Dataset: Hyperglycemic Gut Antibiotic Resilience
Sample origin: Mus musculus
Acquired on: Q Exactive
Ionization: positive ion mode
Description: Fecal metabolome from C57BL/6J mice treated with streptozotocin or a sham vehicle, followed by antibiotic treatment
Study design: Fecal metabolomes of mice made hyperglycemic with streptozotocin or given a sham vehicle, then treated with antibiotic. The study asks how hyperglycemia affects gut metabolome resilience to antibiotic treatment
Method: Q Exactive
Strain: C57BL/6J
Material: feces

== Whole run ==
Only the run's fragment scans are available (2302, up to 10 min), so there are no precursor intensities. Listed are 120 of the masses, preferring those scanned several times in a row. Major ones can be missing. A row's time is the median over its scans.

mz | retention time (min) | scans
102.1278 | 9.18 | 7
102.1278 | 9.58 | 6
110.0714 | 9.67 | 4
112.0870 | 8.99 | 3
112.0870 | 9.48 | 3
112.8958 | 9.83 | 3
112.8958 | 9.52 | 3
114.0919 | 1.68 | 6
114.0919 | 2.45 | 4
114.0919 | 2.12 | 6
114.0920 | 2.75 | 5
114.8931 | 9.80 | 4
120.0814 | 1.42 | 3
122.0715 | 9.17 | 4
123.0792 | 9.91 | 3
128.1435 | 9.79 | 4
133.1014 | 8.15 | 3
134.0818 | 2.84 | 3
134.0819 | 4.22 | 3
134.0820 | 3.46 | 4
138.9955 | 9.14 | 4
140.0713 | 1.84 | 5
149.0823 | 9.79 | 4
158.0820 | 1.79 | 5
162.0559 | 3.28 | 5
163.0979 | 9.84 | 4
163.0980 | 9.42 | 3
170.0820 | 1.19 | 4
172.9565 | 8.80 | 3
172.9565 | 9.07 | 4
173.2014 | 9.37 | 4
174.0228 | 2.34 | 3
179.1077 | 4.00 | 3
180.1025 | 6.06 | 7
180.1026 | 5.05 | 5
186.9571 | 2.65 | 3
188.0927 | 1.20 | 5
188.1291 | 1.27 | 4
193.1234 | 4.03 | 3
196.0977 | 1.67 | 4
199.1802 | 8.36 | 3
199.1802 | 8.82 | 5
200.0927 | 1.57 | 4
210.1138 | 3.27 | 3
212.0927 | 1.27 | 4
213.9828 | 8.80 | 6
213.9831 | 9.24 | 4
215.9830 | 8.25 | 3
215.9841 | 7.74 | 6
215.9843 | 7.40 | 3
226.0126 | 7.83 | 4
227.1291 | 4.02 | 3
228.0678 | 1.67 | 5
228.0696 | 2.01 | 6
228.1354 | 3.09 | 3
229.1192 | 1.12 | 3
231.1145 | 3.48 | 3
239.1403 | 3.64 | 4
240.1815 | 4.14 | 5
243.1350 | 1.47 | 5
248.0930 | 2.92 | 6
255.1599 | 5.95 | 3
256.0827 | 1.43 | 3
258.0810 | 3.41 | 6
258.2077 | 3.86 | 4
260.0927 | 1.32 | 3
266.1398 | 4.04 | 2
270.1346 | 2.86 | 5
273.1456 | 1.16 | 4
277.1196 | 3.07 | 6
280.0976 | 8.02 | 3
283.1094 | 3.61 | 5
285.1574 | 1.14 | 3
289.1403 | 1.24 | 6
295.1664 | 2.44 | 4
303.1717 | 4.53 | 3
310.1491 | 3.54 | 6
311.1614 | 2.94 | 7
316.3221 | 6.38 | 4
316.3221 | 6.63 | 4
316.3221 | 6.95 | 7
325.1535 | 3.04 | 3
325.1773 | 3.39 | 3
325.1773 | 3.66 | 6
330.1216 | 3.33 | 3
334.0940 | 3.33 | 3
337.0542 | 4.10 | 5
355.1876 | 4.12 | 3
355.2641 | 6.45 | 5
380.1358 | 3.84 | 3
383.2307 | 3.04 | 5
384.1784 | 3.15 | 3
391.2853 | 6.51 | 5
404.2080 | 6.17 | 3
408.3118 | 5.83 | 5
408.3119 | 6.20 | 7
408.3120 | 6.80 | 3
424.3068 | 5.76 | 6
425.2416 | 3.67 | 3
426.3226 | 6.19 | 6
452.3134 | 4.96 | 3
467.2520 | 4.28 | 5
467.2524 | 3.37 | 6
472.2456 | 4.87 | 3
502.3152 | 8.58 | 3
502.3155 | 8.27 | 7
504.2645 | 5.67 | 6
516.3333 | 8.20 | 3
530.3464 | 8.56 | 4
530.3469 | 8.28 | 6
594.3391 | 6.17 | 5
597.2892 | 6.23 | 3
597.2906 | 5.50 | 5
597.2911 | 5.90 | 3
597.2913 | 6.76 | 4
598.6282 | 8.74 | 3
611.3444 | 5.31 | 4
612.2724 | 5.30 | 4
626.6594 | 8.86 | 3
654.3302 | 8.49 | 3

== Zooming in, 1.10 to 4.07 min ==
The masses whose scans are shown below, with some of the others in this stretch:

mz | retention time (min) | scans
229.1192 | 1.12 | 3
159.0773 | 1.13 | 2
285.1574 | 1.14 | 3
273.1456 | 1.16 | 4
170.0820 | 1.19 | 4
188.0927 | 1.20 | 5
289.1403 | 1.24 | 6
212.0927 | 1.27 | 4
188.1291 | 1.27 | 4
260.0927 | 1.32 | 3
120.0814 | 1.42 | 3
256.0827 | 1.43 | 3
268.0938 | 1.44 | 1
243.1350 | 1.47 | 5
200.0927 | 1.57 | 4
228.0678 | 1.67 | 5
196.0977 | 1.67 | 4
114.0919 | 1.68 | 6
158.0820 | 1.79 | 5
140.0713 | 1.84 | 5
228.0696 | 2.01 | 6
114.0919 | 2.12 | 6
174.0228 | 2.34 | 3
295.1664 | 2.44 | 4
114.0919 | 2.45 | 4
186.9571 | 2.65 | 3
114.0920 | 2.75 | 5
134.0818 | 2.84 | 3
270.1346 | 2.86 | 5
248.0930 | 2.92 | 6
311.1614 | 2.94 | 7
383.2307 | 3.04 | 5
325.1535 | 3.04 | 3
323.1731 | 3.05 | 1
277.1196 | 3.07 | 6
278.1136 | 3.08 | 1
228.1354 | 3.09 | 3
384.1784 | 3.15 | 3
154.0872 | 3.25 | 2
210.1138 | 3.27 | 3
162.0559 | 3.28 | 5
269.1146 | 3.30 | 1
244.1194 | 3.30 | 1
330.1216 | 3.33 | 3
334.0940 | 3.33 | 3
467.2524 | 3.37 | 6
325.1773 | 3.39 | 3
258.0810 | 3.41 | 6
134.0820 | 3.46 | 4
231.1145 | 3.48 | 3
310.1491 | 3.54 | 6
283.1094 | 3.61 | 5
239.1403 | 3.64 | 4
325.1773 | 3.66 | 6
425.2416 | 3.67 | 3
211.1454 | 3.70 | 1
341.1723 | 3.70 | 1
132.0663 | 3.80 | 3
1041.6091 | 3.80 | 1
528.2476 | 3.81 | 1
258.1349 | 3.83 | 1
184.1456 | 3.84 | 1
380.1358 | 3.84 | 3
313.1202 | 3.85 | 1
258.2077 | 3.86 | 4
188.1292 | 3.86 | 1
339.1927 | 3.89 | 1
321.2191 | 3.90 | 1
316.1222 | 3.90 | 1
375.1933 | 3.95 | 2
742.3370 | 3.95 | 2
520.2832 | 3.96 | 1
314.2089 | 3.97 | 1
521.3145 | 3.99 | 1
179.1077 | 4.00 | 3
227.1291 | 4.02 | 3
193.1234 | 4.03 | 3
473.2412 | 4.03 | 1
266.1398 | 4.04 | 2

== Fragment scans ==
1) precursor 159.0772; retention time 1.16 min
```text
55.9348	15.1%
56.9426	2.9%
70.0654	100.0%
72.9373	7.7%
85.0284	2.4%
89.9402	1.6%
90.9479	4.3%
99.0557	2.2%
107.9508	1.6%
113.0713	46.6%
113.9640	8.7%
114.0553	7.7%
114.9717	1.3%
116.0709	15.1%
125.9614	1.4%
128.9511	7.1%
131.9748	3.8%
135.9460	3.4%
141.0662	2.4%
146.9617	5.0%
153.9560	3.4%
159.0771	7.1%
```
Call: Composition C6H11N2O3+; not identified further. Estimated probability 1.00. Likely class: Carboxylic acids and derivatives.
Peak assignments:
- 70.0654 = C4H8N+ (loss of C2H3NO3)
- 113.0713 = C5H9N2O+ (loss of CH2O2)
- 114.0553 = C5H8NO2+ (loss of CH3NO)
- 116.0709 = C5H10NO2+ (loss of HNCO)
- 159.0771 = C6H11N2O3+ precursor

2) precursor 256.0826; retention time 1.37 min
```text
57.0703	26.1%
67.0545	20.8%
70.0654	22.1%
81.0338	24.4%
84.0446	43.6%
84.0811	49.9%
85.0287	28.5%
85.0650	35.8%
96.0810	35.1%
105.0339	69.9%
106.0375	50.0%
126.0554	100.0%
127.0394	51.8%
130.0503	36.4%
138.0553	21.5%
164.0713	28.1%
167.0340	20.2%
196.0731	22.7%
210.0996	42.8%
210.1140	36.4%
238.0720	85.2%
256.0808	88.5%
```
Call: Composition C11H14NO6+; not identified further. Estimated probability 1.00.
Peak assignments:
- 57.0703 = C4H9+ (loss of C7H5NO6)
- 67.0545 = C5H7+ (loss of C6H7NO6)
- 70.0654 = C4H8N+ (loss of C7H6O6)
- 81.0338 = C5H5O+ (loss of C6H9NO5)
- 84.0446 = C4H6NO+ (loss of C7H8O5)
- 84.0811 = C5H10N+ (loss of C6H4O6)
- 85.0287 = C4H5O2+ (loss of C7H9NO4)
- 85.0650 = C5H9O+ (loss of C6H5NO5)
- 96.0810 = C6H10N+ (loss of C5H4O6)
- 105.0339 = C7H5O+ (loss of C4H9NO5)
- 126.0554 = C6H8NO2+ (loss of C5H6O4)
- 127.0394 = C6H7O3+ (loss of C5H7NO3)
- 130.0503 = C5H8NO3+ (loss of C6H6O3)
- 138.0553 = C7H8NO2+ (loss of C4H6O4)
- 164.0713 = C9H10NO2+ (loss of C2H4O4)
- 167.0340 = C8H7O4+ (loss of C3H7NO2)
- 196.0731 = C10H12O4+•
- 238.0720 = C11H12NO5+ (loss of H2O)
- 256.0808 = C11H14NO6+ precursor

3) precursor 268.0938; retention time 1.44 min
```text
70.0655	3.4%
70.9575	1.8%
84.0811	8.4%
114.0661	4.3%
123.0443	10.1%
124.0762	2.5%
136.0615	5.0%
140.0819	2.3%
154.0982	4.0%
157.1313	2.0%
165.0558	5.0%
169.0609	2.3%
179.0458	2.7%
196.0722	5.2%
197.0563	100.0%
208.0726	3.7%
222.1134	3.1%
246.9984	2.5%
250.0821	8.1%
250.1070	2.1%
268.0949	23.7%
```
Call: C11H14N3O5+; most likely C11H13N3O5 as [M+H]+. No structure assigned. Estimated probability 0.74.
Peak assignments:
- 84.0811 = C5H10N+ (loss of C6H4N2O5)
- 114.0661 = C4H8N3O+ (loss of C7H6O4)
- 123.0443 = C7H7O2+ (loss of C4H7N3O3)
- 136.0615 = C4H10NO4+ (loss of C7H4N2O)
- 154.0982 = C7H12N3O+ (loss of C4H2O4)
- 165.0558 = C9H9O3+ (loss of C2H5N3O2)
- 196.0722 = C8H10N3O3+ (loss of C3H4O2)
- 197.0563 = C8H9N2O4+ (loss of C3H5NO)
- 250.0821 = C11H12N3O4+ (loss of H2O)
- 268.0949 = C11H14N3O5+ precursor

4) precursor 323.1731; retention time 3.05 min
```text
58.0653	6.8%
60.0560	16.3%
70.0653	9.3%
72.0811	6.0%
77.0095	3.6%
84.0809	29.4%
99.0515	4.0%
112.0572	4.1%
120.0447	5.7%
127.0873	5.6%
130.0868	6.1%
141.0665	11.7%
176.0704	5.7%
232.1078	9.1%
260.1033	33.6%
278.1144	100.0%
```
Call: Composition C15H23N4O4+; not identified further. Estimated probability 0.99.
Peak assignments:
- 58.0653 = C3H8N+
- 70.0653 = C4H8N+
- 72.0811 = C4H10N+
- 84.0809 = C5H10N+
- 120.0447 = C7H6NO+
- 127.0873 = C6H11N2O+ (loss of C9H12N2O3)
- 130.0868 = C6H12NO2+ (loss of C9H11N3O2)
- 141.0665 = C6H9N2O2+ (loss of C9H14N2O2)
- 176.0704 = C10H10NO2+ (loss of C5H13N3O2)
- 232.1078 = C12H14N3O2+ (loss of C3H9NO2)
- 260.1033 = C13H14N3O3+
- 278.1144 = C13H16N3O4+ (loss of C2H7N)

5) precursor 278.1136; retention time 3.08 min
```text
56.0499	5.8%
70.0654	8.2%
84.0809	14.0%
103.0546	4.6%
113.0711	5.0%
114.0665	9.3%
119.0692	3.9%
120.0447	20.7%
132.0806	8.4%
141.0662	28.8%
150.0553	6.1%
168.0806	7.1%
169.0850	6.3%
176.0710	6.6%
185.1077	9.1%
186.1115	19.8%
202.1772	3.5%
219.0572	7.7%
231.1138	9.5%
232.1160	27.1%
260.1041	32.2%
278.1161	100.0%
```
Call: Composition C13H16N3O4+; not identified further. Estimated probability 1.00.
Peak assignments:
- 56.0499 = C3H6N+
- 70.0654 = C4H8N+
- 84.0809 = C5H10N+ (loss of C8H6N2O4)
- 103.0546 = C8H7+ (loss of C5H9N3O4)
- 113.0711 = C5H9N2O+ (loss of C8H7NO3)
- 114.0665 = C4H8N3O+ (loss of C9H8O3)
- 120.0447 = C7H6NO+ (loss of C6H10N2O3)
- 132.0806 = C9H10N+ (loss of C4H6N2O4)
- 141.0662 = C6H9N2O2+ (loss of C7H7NO2)
- 150.0553 = C8H8NO2+ (loss of C5H8N2O2)
- 168.0806 = C12H10N+ (loss of CH6N2O4)
- 169.0850 = C7H11N3O2+•
- 176.0710 = C10H10NO2+ (loss of C3H6N2O2)
- 185.1077 = C12H13N2+ (loss of CH3NO4)
- 260.1041 = C13H14N3O3+ (loss of H2O)
- 278.1161 = C13H16N3O4+ precursor

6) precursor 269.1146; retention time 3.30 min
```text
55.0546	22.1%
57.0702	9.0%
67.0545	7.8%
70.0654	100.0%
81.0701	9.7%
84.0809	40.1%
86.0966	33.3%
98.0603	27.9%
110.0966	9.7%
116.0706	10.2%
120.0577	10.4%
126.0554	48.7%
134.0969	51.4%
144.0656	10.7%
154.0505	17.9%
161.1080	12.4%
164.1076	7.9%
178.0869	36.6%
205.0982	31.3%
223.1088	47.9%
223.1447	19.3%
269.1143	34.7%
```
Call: Ion formula probably C12H17N2O5+. Estimated probability 0.77.
Peak assignments:
- 55.0546 = C4H7+
- 57.0702 = C4H9+
- 67.0545 = C5H7+
- 70.0654 = C4H8N+ (loss of C8H9NO5)
- 81.0701 = C6H9+ (loss of C6H8N2O5)
- 84.0809 = C5H10N+ (loss of C7H7NO5)
- 86.0966 = C5H12N+ (loss of C7H5NO5)
- 98.0603 = C5H8NO+ (loss of C7H9NO4)
- 110.0966 = C7H12N+ (loss of C5H5NO5)
- 116.0706 = C5H10NO2+ (loss of C7H7NO3)
- 120.0577 = C8H8O+•
- 126.0554 = C6H8NO2+ (loss of C6H9NO3)
- 134.0969 = C9H12N+ (loss of C3H5NO5)
- 144.0656 = C6H10NO3+ (loss of C6H7NO2)
- 154.0505 = C7H8NO3+ (loss of C5H9NO2)
- 161.1080 = C10H13N2+ (loss of C2H4O5)
- 164.1076 = C10H14NO+ (loss of C2H3NO4)
- 178.0869 = C10H12NO2+ (loss of C2H5NO3)
- 205.0982 = C11H13N2O2+ (loss of CH2O2 + H2O)
- 223.1088 = C11H15N2O3+ (loss of CH2O2)
- 269.1143 = C12H17N2O5+ precursor

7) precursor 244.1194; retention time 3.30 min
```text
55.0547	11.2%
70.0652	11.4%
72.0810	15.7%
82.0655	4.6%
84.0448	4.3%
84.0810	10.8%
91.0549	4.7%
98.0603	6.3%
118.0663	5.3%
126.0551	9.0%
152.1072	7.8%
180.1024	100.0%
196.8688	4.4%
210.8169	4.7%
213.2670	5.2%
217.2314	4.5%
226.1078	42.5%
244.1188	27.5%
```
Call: C11H18NO5+; most likely C11H17NO5 as [M+H]+. No structure assigned. Estimated probability 0.81. Likely class: Carboxylic acids and derivatives.
Candidates for C11H17NO5 [M+H]+, with the chance of each:
- CC(C)C(NC(=O)CC=CCC(=O)O)C(=O)O (in silico) (0.15)
- CC(C(=O)O)=C(C)C(=O)NC(C(=O)O)C(C)C (0.10)
- something else (0.75)
Peak assignments:
- 55.0547 = C4H7+ (loss of C7H11NO5)
- 70.0652 = C4H8N+ (loss of C7H10O5)
- 72.0810 = C4H10N+ (loss of C7H8O5)
- 82.0655 = C5H8N+ (loss of C6H10O5)
- 84.0448 = C4H6NO+ (loss of C7H12O4)
- 84.0810 = C5H10N+ (loss of C6H8O5)
- 91.0549 = C7H7+ (loss of C4H11NO5)
- 98.0603 = C5H8NO+ (loss of C6H10O4)
- 118.0663 = C8H8N+
- 126.0551 = C6H8NO2+ (loss of C5H10O3)
- 152.1072 = C9H14NO+ (loss of C2H4O4)
- 180.1024 = C10H14NO2+ (loss of CH2O2 + H2O)
- 226.1078 = C11H16NO4+ (loss of H2O)
- 244.1188 = C11H18NO5+ precursor

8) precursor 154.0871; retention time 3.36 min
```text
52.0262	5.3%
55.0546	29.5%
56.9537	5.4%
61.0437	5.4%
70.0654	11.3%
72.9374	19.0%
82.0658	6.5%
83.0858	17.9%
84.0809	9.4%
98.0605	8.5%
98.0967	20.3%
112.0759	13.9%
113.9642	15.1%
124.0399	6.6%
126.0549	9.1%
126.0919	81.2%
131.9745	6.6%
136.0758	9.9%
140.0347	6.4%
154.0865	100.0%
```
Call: Composition C8H12NO2+; not identified further. Estimated probability 1.00.
Peak assignments:
- 55.0546 = C4H7+ (loss of C4H5NO2)
- 70.0654 = C4H8N+ (loss of C4H4O2)
- 82.0658 = C5H8N+ (loss of C3H4O2)
- 83.0858 = C6H11+ (loss of C2HNO2)
- 84.0809 = C5H10N+ (loss of C3H2O2)
- 98.0605 = C5H8NO+ (loss of C3H4O)
- 98.0967 = C6H12N+ (loss of C2O2)
- 112.0759 = C6H10NO+ (loss of C2H2O)
- 124.0399 = C6H6NO2+ (loss of C2H6)
- 126.0549 = C6H8NO2+ (loss of C2H4)
- 126.0919 = C7H12NO+ (loss of CO)
- 136.0758 = C8H10NO+ (loss of H2O)
- 154.0865 = C8H12NO2+ precursor

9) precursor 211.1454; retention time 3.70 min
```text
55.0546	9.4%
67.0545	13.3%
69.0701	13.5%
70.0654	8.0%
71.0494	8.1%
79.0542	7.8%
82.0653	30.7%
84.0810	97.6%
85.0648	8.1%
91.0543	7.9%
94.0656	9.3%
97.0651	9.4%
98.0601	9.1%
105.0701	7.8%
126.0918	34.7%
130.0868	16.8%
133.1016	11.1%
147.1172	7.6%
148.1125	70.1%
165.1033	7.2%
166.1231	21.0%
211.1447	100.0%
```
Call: Composition C11H19N2O2+; not identified further. Estimated probability 1.00. Likely class: Carboxylic acids and derivatives.
Candidates for C11H18N2O2 [M+H]+, with the chance of each:
- NC(CCCCNC1=CC=CC1)C(=O)O (in silico) (0.11)
- NC(CCCCN1C=CC=CC1)C(=O)O (in silico) (0.06)
- something else (0.83)
Peak assignments:
- 55.0546 = C4H7+ (loss of C7H12N2O2)
- 67.0545 = C5H7+ (loss of C6H12N2O2)
- 69.0701 = C5H9+ (loss of C6H10N2O2)
- 70.0654 = C4H8N+ (loss of C7H11NO2)
- 71.0494 = C4H7O+ (loss of C7H12N2O)
- 79.0542 = C6H7+ (loss of C5H12N2O2)
- 82.0653 = C5H8N+ (loss of C6H11NO2)
- 84.0810 = C5H10N+ (loss of C6H9NO2)
- 85.0648 = C5H9O+ (loss of C6H10N2O)
- 91.0543 = C7H7+ (loss of C4H12N2O2)
- 94.0656 = C6H8N+ (loss of C5H11NO2)
- 97.0651 = C6H9O+ (loss of C5H10N2O)
- 98.0601 = C5H8NO+ (loss of C6H11NO)
- 105.0701 = C8H9+ (loss of C3H10N2O2)
- 126.0918 = C7H12NO+ (loss of C4H7NO)
- 130.0868 = C6H12NO2+ (loss of C5H7N)
- 133.1016 = C10H13+ (loss of CH6N2O2)
- 148.1125 = C10H14N+ (loss of CH5NO2)
- 165.1033 = C9H13N2O+ (loss of C2H6O)
- 166.1231 = C10H16NO+ (loss of CH3NO)
- 211.1447 = C11H19N2O2+ precursor

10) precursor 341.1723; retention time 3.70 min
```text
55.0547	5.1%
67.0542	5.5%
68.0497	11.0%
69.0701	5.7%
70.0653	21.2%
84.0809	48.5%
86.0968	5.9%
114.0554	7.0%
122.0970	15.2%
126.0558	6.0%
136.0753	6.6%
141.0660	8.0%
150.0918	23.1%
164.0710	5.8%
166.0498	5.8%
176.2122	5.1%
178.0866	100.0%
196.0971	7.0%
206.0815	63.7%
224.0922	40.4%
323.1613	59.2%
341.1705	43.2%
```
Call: C16H25N2O6+; most likely C16H24N2O6 as [M+H]+. No structure assigned. Estimated probability 0.74.
Candidates for C16H24N2O6 [M+H]+, with the chance of each:
- Miridesap, O=C(O)C1CCCN1C(=O)CCCCC(=O)N1CCCC1C(=O)O (0.13)
- something else (0.87)
Peak assignments:
- 55.0547 = C4H7+
- 67.0542 = C5H7+
- 68.0497 = C4H6N+
- 69.0701 = C5H9+
- 70.0653 = C4H8N+
- 84.0809 = C5H10N+
- 86.0968 = C5H12N+
- 114.0554 = C5H8NO2+
- 122.0970 = C8H12N+
- 126.0558 = C6H8NO2+
- 136.0753 = C8H10NO+
- 141.0660 = C6H9N2O2+
- 150.0918 = C9H12NO+ (loss of C7H13NO5)
- 164.0710 = C9H10NO2+ (loss of C7H15NO4)
- 166.0498 = C8H8NO3+ (loss of C8H17NO3)
- 178.0866 = C10H12NO2+ (loss of C6H13NO4)
- 196.0971 = C10H14NO3+ (loss of C6H11NO3)
- 206.0815 = C11H12NO3+ (loss of C5H13NO3)
- 224.0922 = C11H14NO4+ (loss of C5H11NO2)
- 323.1613 = C16H23N2O5+ (loss of H2O)
- 341.1705 = C16H25N2O6+ precursor

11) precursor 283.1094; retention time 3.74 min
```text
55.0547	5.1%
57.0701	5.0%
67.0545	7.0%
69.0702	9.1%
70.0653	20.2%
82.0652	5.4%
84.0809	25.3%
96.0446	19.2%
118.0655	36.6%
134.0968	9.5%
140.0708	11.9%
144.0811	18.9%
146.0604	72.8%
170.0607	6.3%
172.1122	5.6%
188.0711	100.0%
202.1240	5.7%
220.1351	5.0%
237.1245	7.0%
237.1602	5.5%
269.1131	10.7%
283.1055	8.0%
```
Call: Ion formula probably C16H15N2O3+. A better scan would help confirm this. Estimated probability 0.89.
Candidates for C16H15N2O3 [M]+, with the chance of each:
- O=C(O)C(Cc1c[nH]c2ccccc12)[n+]1cccc(O)c1 (in silico) (0.18)
- something else (0.82)
Peak assignments:
- 55.0547 = C4H7+
- 57.0701 = C4H9+
- 67.0545 = C5H7+
- 69.0702 = C5H9+
- 70.0653 = C4H8N+
- 82.0652 = C5H8N+
- 96.0446 = C5H6NO+ (loss of C11H9NO2)
- 118.0655 = C8H8N+ (loss of C8H7NO3)
- 140.0708 = C7H10NO2+ (loss of C9H5NO)
- 144.0811 = C10H10N+ (loss of C6H5NO3)
- 146.0604 = C9H8NO+ (loss of C7H7NO2)
- 170.0607 = C11H8NO+ (loss of C5H7NO2)
- 188.0711 = C11H10NO2+ (loss of C5H5NO)
- 283.1055 = C16H15N2O3+ precursor

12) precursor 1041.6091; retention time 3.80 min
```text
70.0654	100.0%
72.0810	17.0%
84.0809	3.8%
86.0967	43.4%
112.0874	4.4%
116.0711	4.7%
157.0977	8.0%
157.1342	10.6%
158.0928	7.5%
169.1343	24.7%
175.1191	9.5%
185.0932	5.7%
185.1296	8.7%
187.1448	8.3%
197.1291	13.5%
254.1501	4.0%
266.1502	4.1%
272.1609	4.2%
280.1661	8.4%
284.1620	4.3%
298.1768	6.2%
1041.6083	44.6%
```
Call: Ion formula probably C45H81N14O14+. Estimated probability 0.78.
Peak assignments:
- 70.0654 = C4H8N+
- 72.0810 = C4H10N+
- 86.0967 = C5H12N+
- 112.0874 = C5H10N3+
- 116.0711 = C5H10NO2+
- 157.0977 = C7H13N2O2+
- 157.1342 = C8H17N2O+
- 158.0928 = C6H12N3O2+
- 169.1343 = C9H17N2O+
- 175.1191 = C6H15N4O2+
- 185.0932 = C8H13N2O3+
- 185.1296 = C9H17N2O2+
- 187.1448 = C9H19N2O2+
- 197.1291 = C10H17N2O2+
- 266.1502 = C13H20N3O3+
- 272.1609 = C12H22N3O4+
- 280.1661 = C14H22N3O3+
- 1041.6083 = C45H81N14O14+ precursor

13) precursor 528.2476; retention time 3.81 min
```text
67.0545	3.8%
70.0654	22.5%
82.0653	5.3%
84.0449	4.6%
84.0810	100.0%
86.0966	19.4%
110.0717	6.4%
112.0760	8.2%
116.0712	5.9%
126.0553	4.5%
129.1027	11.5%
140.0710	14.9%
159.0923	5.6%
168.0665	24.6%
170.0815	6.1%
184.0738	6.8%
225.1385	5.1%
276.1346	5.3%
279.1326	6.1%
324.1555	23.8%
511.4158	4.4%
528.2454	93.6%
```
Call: Fragments with one fitting formula: 168.0665 C8H10NO3+, 159.0923 C10H11N2+, 129.1027 C6H13N2O+, 116.0712 C5H10NO2+, 86.0966 C5H12N+, 84.0810 C5H10N+, 82.0653 C5H8N+, 70.0654 C4H8N+. Possible markers: 84.0810 (lysine or pipecolate immonium), 70.0654 (proline immonium).

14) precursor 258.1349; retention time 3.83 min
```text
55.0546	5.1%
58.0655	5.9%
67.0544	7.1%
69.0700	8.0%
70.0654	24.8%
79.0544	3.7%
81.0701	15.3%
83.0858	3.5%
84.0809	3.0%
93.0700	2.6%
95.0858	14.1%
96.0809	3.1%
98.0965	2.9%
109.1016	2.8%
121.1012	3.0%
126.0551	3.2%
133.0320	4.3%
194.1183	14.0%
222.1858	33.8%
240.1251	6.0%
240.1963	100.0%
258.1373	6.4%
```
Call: Ion formula probably C12H20NO5+. Another ion of the same compound would help confirm this.

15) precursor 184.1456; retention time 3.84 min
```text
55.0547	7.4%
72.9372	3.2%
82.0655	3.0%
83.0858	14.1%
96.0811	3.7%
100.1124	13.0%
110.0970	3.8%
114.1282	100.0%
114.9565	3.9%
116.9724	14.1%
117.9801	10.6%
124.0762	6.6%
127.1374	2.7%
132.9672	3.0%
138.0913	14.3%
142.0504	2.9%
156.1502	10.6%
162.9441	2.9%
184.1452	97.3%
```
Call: C9H18N3O+; most likely C9H17N3O as [M+H]+. No structure assigned. Estimated probability 0.86. Likely class: Carboxylic acids and derivatives.
Candidates for C9H17N3O [M+H]+, with the chance of each:
- CCCCCC1C(=O)N=C(N)N1C (in silico) (0.16)
- something else (0.84)
Peak assignments:
- 55.0547 = C4H7+ (loss of C5H11N3O)
- 83.0858 = C6H11+ (loss of C3H7N3O)
- 100.1124 = C6H14N+ (loss of C3H4N2O)
- 114.1282 = C7H16N+ (loss of C2H2N2O)
- 124.0762 = C7H10NO+ (loss of C2H8N2)
- 138.0913 = C8H12NO+ (loss of CH6N2)
- 156.1502 = C8H18N3+ (loss of CO)
- 184.1452 = C9H18N3O+ precursor

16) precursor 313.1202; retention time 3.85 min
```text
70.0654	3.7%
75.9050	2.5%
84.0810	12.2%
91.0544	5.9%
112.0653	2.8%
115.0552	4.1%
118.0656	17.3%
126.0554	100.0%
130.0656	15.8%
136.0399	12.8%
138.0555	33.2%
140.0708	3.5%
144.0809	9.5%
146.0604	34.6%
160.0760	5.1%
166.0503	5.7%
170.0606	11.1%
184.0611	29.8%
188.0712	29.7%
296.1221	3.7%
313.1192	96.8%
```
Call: [M+H]+ of C17H16N2O4; best candidate, uncertain: Calipyridone C, Cc1cc(O)cc(=O)n1C(Cc1c[nH]c2ccccc12)C(=O)O. Estimated probability 0.53.
Candidates for C17H16N2O4 [M+H]+, with the chance of each:
- Calipyridone C, Cc1cc(O)cc(=O)n1C(Cc1c[nH]c2ccccc12)C(=O)O (0.53)
- something else (0.47)
Peak assignments:
- 84.0810 = C5H10N+
- 91.0544 = C7H7+
- 115.0552 = C9H7+ (loss of C8H10N2O4)
- 118.0656 = C8H8N+ (loss of C9H9NO4)
- 126.0554 = C6H8NO2+ (loss of C11H9NO2)
- 130.0656 = C9H8N+ (loss of C8H9NO4)
- 136.0399 = C7H6NO2+ (loss of C10H11NO2)
- 138.0555 = C7H8NO2+ (loss of C10H9NO2)
- 144.0809 = C10H10N+ (loss of C7H7NO4)
- 146.0604 = C9H8NO+ (loss of C8H9NO3)
- 160.0760 = C10H10NO+ (loss of C7H7NO3)
- 166.0503 = C8H8NO3+ (loss of C9H9NO)
- 170.0606 = C11H8NO+ (loss of C6H9NO3)
- 184.0611 = C8H10NO4+ (loss of C9H7N)
- 188.0712 = C11H10NO2+ (loss of C6H7NO2)
- 313.1192 = C17H17N2O4+ precursor

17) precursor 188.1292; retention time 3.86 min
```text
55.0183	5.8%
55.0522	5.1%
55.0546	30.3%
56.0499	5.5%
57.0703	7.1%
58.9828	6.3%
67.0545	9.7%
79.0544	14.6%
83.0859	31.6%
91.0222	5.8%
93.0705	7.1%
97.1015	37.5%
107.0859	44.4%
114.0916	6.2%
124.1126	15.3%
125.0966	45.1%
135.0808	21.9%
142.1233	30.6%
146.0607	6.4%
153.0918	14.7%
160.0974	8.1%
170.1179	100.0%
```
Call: [M+H]+ of C9H17NO3; best candidate, uncertain: 9-amino-9-oxononanoic acid, NC(=O)CCCCCCCC(=O)O. Estimated probability 0.50. Likely class: Fatty Acyls.
Candidates for C9H17NO3 [M+H]+, with the chance of each:
- 9-amino-9-oxononanoic acid, NC(=O)CCCCCCCC(=O)O (0.50)
- 8-amino-7-oxononanoic acid, CC(N)C(=O)CCCCCC(=O)O (0.07)
- 8-amino-2-methyl-8-oxooctanoic acid, CC(CCCCCC(N)=O)C(=O)O (0.05)
- something else (0.38)
Peak assignments:
- 55.0183 = C3H3O+ (loss of C6H15NO2)
- 55.0546 = C4H7+ (loss of C5H11NO3)
- 56.0499 = C3H6N+ (loss of C6H12O3)
- 57.0703 = C4H9+ (loss of C5H9NO3)
- 67.0545 = C5H7+ (loss of C4H11NO3)
- 79.0544 = C6H7+
- 83.0859 = C6H11+ (loss of C3H7NO3)
- 93.0705 = C7H9+
- 97.1015 = C7H13+ (loss of C2H5NO3)
- 107.0859 = C8H11+
- 114.0916 = C6H12NO+ (loss of C3H6O2)
- 124.1126 = C8H14N+ (loss of CH2O2 + H2O)
- 125.0966 = C8H13O+ (loss of CH5NO2)
- 135.0808 = C9H11O+ (loss of 2 H2O + NH3)
- 142.1233 = C8H16NO+ (loss of CH2O2)
- 153.0918 = C9H13O2+ (loss of H2O + NH3)
- 160.0974 = C7H14NO3+ (loss of C2H4)
- 170.1179 = C9H16NO2+ (loss of H2O)

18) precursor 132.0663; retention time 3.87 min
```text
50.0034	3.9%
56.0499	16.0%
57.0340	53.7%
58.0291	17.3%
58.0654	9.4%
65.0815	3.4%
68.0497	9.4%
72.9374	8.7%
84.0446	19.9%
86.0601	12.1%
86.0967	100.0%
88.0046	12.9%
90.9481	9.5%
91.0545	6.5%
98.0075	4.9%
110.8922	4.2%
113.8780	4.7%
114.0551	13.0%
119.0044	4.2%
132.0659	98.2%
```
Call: Composition C5H10NO3+; not identified further. Estimated probability 0.97.
Candidates for C5H9NO3 [M+H]+, with the chance of each:
- [2-(hydroxymethyl)-4,5-dihydro-1,3-oxazol-4-yl]methanol, OCC1=NC(CO)CO1 (0.07)
- 2-(hydroxymethyl)-3,4-dihydro-2H-pyrrole-3,4-diol, OCC1N=CC(O)C1O (0.05)
- something else (0.88)
Peak assignments:
- 56.0499 = C3H6N+ (loss of C2H4O3)
- 57.0340 = C3H5O+ (loss of C2H5NO2)
- 58.0291 = C2H4NO+ (loss of C3H6O2)
- 58.0654 = C3H8N+ (loss of C2H2O3)
- 68.0497 = C4H6N+ (loss of CH2O2 + H2O)
- 84.0446 = C4H6NO+ (loss of CH4O2)
- 86.0601 = C4H8NO+ (loss of CH2O2)
- 114.0551 = C5H8NO2+ (loss of H2O)
- 132.0659 = C5H10NO3+ precursor

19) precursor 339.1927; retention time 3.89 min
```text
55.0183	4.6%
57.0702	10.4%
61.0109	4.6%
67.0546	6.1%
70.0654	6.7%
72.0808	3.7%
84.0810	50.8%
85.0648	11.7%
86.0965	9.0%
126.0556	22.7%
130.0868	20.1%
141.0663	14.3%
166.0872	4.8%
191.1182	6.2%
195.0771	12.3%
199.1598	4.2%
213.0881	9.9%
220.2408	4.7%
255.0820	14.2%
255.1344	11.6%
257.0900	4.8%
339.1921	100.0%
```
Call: Fragments with one fitting formula: 141.0663 C6H9N2O2+, 130.0868 C6H12NO2+, 126.0556 C6H8NO2+, 86.0965 C5H12N+, 84.0810 C5H10N+, 72.0808 C4H10N+, 70.0654 C4H8N+, 67.0546 C5H7+, 57.0702 C4H9+, 55.0183 C3H3O+. Possible markers: 86.0965 (leucine or isoleucine immonium), 84.0810 (lysine or pipecolate immonium). Candidate ion formulas, none certain: C17H27N2O5+ 0.27.

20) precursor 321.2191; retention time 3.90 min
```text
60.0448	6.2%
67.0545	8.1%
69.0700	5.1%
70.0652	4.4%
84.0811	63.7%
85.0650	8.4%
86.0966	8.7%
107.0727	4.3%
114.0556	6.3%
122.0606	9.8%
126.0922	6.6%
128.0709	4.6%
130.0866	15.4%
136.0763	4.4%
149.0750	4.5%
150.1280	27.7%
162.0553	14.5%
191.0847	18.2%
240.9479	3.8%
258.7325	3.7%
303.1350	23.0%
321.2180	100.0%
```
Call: Fragments with one fitting formula: 150.1280 C10H16N+, 136.0763 C8H10NO+, 126.0922 C7H12NO+, 122.0606 C7H8NO+, 114.0556 C5H8NO2+, 86.0966 C5H12N+, 84.0811 C5H10N+, 70.0652 C4H8N+, 69.0700 C5H9+, 67.0545 C5H7+, 60.0448 C2H6NO+. Possible markers: 84.0811 (lysine or pipecolate immonium).

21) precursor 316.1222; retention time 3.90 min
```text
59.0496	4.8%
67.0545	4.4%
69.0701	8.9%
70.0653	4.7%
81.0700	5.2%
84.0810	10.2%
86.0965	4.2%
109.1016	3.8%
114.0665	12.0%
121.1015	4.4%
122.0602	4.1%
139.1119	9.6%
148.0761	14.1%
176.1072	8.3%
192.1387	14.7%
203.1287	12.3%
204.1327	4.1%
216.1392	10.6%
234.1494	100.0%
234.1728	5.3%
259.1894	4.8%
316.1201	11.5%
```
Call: Fragments with one fitting formula: 84.0810 C5H10N+, 81.0700 C6H9+, 69.0701 C5H9+. Candidate ion formulas, none certain: C14H22NO5S+ 0.27.

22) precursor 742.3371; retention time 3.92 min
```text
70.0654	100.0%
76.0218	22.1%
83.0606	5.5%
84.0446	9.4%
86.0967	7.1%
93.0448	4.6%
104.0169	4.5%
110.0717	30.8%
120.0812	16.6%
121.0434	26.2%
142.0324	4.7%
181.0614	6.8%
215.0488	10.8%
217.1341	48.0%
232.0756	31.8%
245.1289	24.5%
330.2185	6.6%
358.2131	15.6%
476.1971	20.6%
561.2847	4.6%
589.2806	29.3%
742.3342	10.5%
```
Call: Fragments with one fitting formula: 120.0812 C8H10N+, 86.0967 C5H12N+, 84.0446 C4H6NO+, 83.0606 C4H7N2+, 70.0654 C4H8N+. Possible markers: 120.0812 (phenylalanine immonium), 70.0654 (proline immonium).

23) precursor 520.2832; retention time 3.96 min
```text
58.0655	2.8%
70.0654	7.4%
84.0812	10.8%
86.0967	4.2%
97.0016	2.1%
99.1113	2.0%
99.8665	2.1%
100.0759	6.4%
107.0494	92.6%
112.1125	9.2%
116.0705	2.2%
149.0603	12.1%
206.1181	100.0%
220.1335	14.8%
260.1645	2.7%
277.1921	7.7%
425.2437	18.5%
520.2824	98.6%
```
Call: Fragments with one fitting formula: 112.1125 C7H14N+, 84.0812 C5H10N+, 70.0654 C4H8N+.

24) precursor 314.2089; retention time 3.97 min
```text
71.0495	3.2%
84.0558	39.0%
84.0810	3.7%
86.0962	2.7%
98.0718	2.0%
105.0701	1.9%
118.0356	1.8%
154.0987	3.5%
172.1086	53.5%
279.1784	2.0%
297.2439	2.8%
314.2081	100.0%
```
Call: C15H28N3O4+; most likely C15H27N3O4 as [M+H]+. No structure assigned. Estimated probability 0.74.
Candidates for C15H27N3O4 [M+H]+, with the chance of each:
- CC(C)=CCCC(C(=O)O)C1CN(CC(O)CCO)C(=N)N1 (0.45)
- CC(C)CC1CC(C(=O)O)C2CN(CC(O)CCO)C(=N)N12 (in silico) (0.03)
- something else (0.52)
Peak assignments:
- 71.0495 = C4H7O+
- 84.0558 = C3H6N3+
- 84.0810 = C5H10N+
- 86.0962 = C5H12N+
- 154.0987 = C7H12N3O+ (loss of C8H16O3)
- 172.1086 = C7H14N3O2+ (loss of C8H14O2)
- 314.2081 = C15H28N3O4+ precursor

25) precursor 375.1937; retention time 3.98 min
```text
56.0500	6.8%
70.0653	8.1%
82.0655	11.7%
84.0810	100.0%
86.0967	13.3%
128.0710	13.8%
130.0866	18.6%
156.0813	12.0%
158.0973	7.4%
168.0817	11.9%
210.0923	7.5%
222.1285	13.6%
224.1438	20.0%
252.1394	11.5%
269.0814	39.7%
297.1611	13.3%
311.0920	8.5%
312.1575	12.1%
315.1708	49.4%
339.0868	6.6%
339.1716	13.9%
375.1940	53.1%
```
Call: C20H27N2O5+; most likely C20H26N2O5 as [M+H]+. No structure assigned. A better scan would help confirm this. Estimated probability 0.75.
Peak assignments:
- 56.0500 = C3H6N+
- 70.0653 = C4H8N+
- 82.0655 = C5H8N+
- 84.0810 = C5H10N+
- 86.0967 = C5H12N+
- 128.0710 = C6H10NO2+
- 130.0866 = C6H12NO2+
- 156.0813 = C11H10N+
- 158.0973 = C11H12N+
- 168.0817 = C12H10N+
- 210.0923 = C14H12NO+ (loss of C6H15NO4)
- 222.1285 = C16H16N+ (loss of C4H11NO5)
- 224.1438 = C16H18N+ (loss of C4H9NO5)
- 252.1394 = C17H18NO+ (loss of C3H9NO4)
- 297.1611 = C18H21N2O2+ (loss of C2H6O3)
- 315.1708 = C18H23N2O3+ (loss of C2H4O2)
- 339.1716 = C20H23N2O3+ (loss of 2 H2O)
- 375.1940 = C20H27N2O5+ precursor

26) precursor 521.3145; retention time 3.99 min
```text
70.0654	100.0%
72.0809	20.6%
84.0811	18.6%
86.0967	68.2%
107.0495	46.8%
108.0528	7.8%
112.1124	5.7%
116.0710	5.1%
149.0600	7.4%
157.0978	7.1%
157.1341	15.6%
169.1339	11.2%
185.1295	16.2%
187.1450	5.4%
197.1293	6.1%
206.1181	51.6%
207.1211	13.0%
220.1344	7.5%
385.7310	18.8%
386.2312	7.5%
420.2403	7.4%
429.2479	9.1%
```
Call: Fragments with one fitting formula: 157.1341 C8H17N2O+, 116.0710 C5H10NO2+, 112.1124 C7H14N+, 86.0967 C5H12N+, 84.0811 C5H10N+, 72.0809 C4H10N+, 70.0654 C4H8N+. Possible markers: 86.0967 (leucine or isoleucine immonium), 84.0811 (lysine or pipecolate immonium), 70.0654 (proline immonium).

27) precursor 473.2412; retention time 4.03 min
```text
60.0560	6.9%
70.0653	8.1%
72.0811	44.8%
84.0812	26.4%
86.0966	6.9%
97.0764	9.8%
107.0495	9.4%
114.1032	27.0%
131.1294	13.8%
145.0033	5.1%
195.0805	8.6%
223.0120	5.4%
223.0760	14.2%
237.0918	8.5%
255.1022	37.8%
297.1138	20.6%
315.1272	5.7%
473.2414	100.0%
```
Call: C24H33N4O6+; most likely C24H32N4O6 as [M+H]+. No structure assigned. A better scan would help confirm this. Estimated probability 0.83.
Peak assignments:
- 70.0653 = C4H8N+
- 72.0811 = C4H10N+
- 84.0812 = C5H10N+
- 86.0966 = C5H12N+
- 97.0764 = C5H9N2+
- 107.0495 = C7H7O+
- 114.1032 = C5H12N3+
- 131.1294 = C5H15N4+
- 195.0805 = C14H11O+
- 223.0120 = C9H5NO6+•
- 223.0760 = C15H11O2+
- 237.0918 = C16H13O2+
- 255.1022 = C16H15O3+
- 297.1138 = C18H17O4+ (loss of C6H16N4O2)
- 315.1272 = C21H17NO2+•
- 473.2414 = C24H33N4O6+ precursor

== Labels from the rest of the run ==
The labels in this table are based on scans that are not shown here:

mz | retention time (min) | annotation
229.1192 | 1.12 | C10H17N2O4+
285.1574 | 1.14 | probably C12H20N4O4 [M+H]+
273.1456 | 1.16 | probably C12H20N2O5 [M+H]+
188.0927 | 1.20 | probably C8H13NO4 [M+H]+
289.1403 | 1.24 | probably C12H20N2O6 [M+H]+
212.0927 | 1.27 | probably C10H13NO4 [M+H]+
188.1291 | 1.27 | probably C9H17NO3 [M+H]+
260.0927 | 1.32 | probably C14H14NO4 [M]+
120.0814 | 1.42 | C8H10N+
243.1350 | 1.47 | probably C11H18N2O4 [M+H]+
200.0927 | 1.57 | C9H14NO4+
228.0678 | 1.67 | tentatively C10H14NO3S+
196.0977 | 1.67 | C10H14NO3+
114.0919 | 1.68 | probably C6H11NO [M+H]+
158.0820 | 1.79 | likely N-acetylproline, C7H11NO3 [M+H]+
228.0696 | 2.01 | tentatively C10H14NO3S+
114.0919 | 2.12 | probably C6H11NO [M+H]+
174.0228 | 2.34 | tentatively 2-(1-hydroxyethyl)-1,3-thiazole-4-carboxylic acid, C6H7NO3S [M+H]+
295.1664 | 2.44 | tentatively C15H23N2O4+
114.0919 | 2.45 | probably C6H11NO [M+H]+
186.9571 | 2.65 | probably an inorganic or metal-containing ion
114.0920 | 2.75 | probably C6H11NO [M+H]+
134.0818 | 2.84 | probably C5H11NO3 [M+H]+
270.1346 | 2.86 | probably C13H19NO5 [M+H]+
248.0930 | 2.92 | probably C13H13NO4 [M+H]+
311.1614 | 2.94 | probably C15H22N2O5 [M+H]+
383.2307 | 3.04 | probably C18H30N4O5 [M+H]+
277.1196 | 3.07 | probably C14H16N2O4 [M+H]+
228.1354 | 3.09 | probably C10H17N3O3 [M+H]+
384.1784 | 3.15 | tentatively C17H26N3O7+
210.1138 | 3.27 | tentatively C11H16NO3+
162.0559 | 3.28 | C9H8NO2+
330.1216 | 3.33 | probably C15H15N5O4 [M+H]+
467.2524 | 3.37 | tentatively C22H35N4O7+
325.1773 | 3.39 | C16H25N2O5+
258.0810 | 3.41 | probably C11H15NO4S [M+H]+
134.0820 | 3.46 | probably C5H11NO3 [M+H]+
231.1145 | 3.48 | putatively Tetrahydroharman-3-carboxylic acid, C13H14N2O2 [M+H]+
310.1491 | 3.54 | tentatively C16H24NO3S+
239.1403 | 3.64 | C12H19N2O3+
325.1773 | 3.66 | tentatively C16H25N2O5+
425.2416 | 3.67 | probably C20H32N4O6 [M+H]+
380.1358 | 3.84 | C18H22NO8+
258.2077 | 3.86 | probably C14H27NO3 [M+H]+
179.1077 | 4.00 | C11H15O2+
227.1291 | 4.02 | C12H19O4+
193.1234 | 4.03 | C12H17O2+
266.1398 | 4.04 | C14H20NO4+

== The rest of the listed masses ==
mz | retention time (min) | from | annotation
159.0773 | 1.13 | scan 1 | C6H11N2O3+
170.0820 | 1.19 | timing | probably [M+H-H2O]+ of the molecule that gives 188.0927 (C8H13NO4)
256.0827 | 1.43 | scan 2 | C11H14NO6+
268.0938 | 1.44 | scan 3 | probably C11H13N3O5 [M+H]+
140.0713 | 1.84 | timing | probably [M+H-H2O]+ of the molecule that gives 158.0820 (likely N-acetylproline)
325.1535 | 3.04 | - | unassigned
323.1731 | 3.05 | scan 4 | C15H23N4O4+
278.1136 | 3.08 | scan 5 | C13H16N3O4+
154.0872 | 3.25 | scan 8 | C8H12NO2+
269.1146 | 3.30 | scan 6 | tentatively C12H17N2O5+
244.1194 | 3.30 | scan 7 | probably C11H17NO5 [M+H]+
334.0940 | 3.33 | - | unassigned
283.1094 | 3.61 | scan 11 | tentatively C16H15N2O3+
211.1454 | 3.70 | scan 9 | C11H19N2O2+
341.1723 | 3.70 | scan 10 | probably C16H24N2O6 [M+H]+
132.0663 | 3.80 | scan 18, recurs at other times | C5H10NO3+ (perhaps background, or a peak's tail)
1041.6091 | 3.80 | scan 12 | tentatively C45H81N14O14+
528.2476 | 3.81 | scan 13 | unassigned
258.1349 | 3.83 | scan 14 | tentatively C12H20NO5+
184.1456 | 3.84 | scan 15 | probably C9H17N3O [M+H]+
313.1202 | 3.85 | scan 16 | tentatively Calipyridone C, C17H16N2O4 [M+H]+
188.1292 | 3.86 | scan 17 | tentatively 9-amino-9-oxononanoic acid, C9H17NO3 [M+H]+
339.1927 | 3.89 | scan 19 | unassigned
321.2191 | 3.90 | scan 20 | unassigned
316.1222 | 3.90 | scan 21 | unassigned
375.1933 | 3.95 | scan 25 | probably C20H26N2O5 [M+H]+
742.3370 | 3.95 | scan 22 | unassigned
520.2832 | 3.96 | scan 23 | unassigned
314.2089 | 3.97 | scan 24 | probably C15H27N3O4 [M+H]+
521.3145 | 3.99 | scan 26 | unassigned
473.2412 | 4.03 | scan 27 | probably C24H32N4O6 [M+H]+

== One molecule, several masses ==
- At 1.20 min, 2 masses probably come from one molecule, C8H13NO4: 188.0927 [M+H]+ and 170.0820 [M+H-H2O]+.
- At 1.79 min, 2 masses probably come from one molecule, likely N-acetylproline (C7H11NO3): 158.0820 [M+H]+ and 140.0713 [M+H-H2O]+.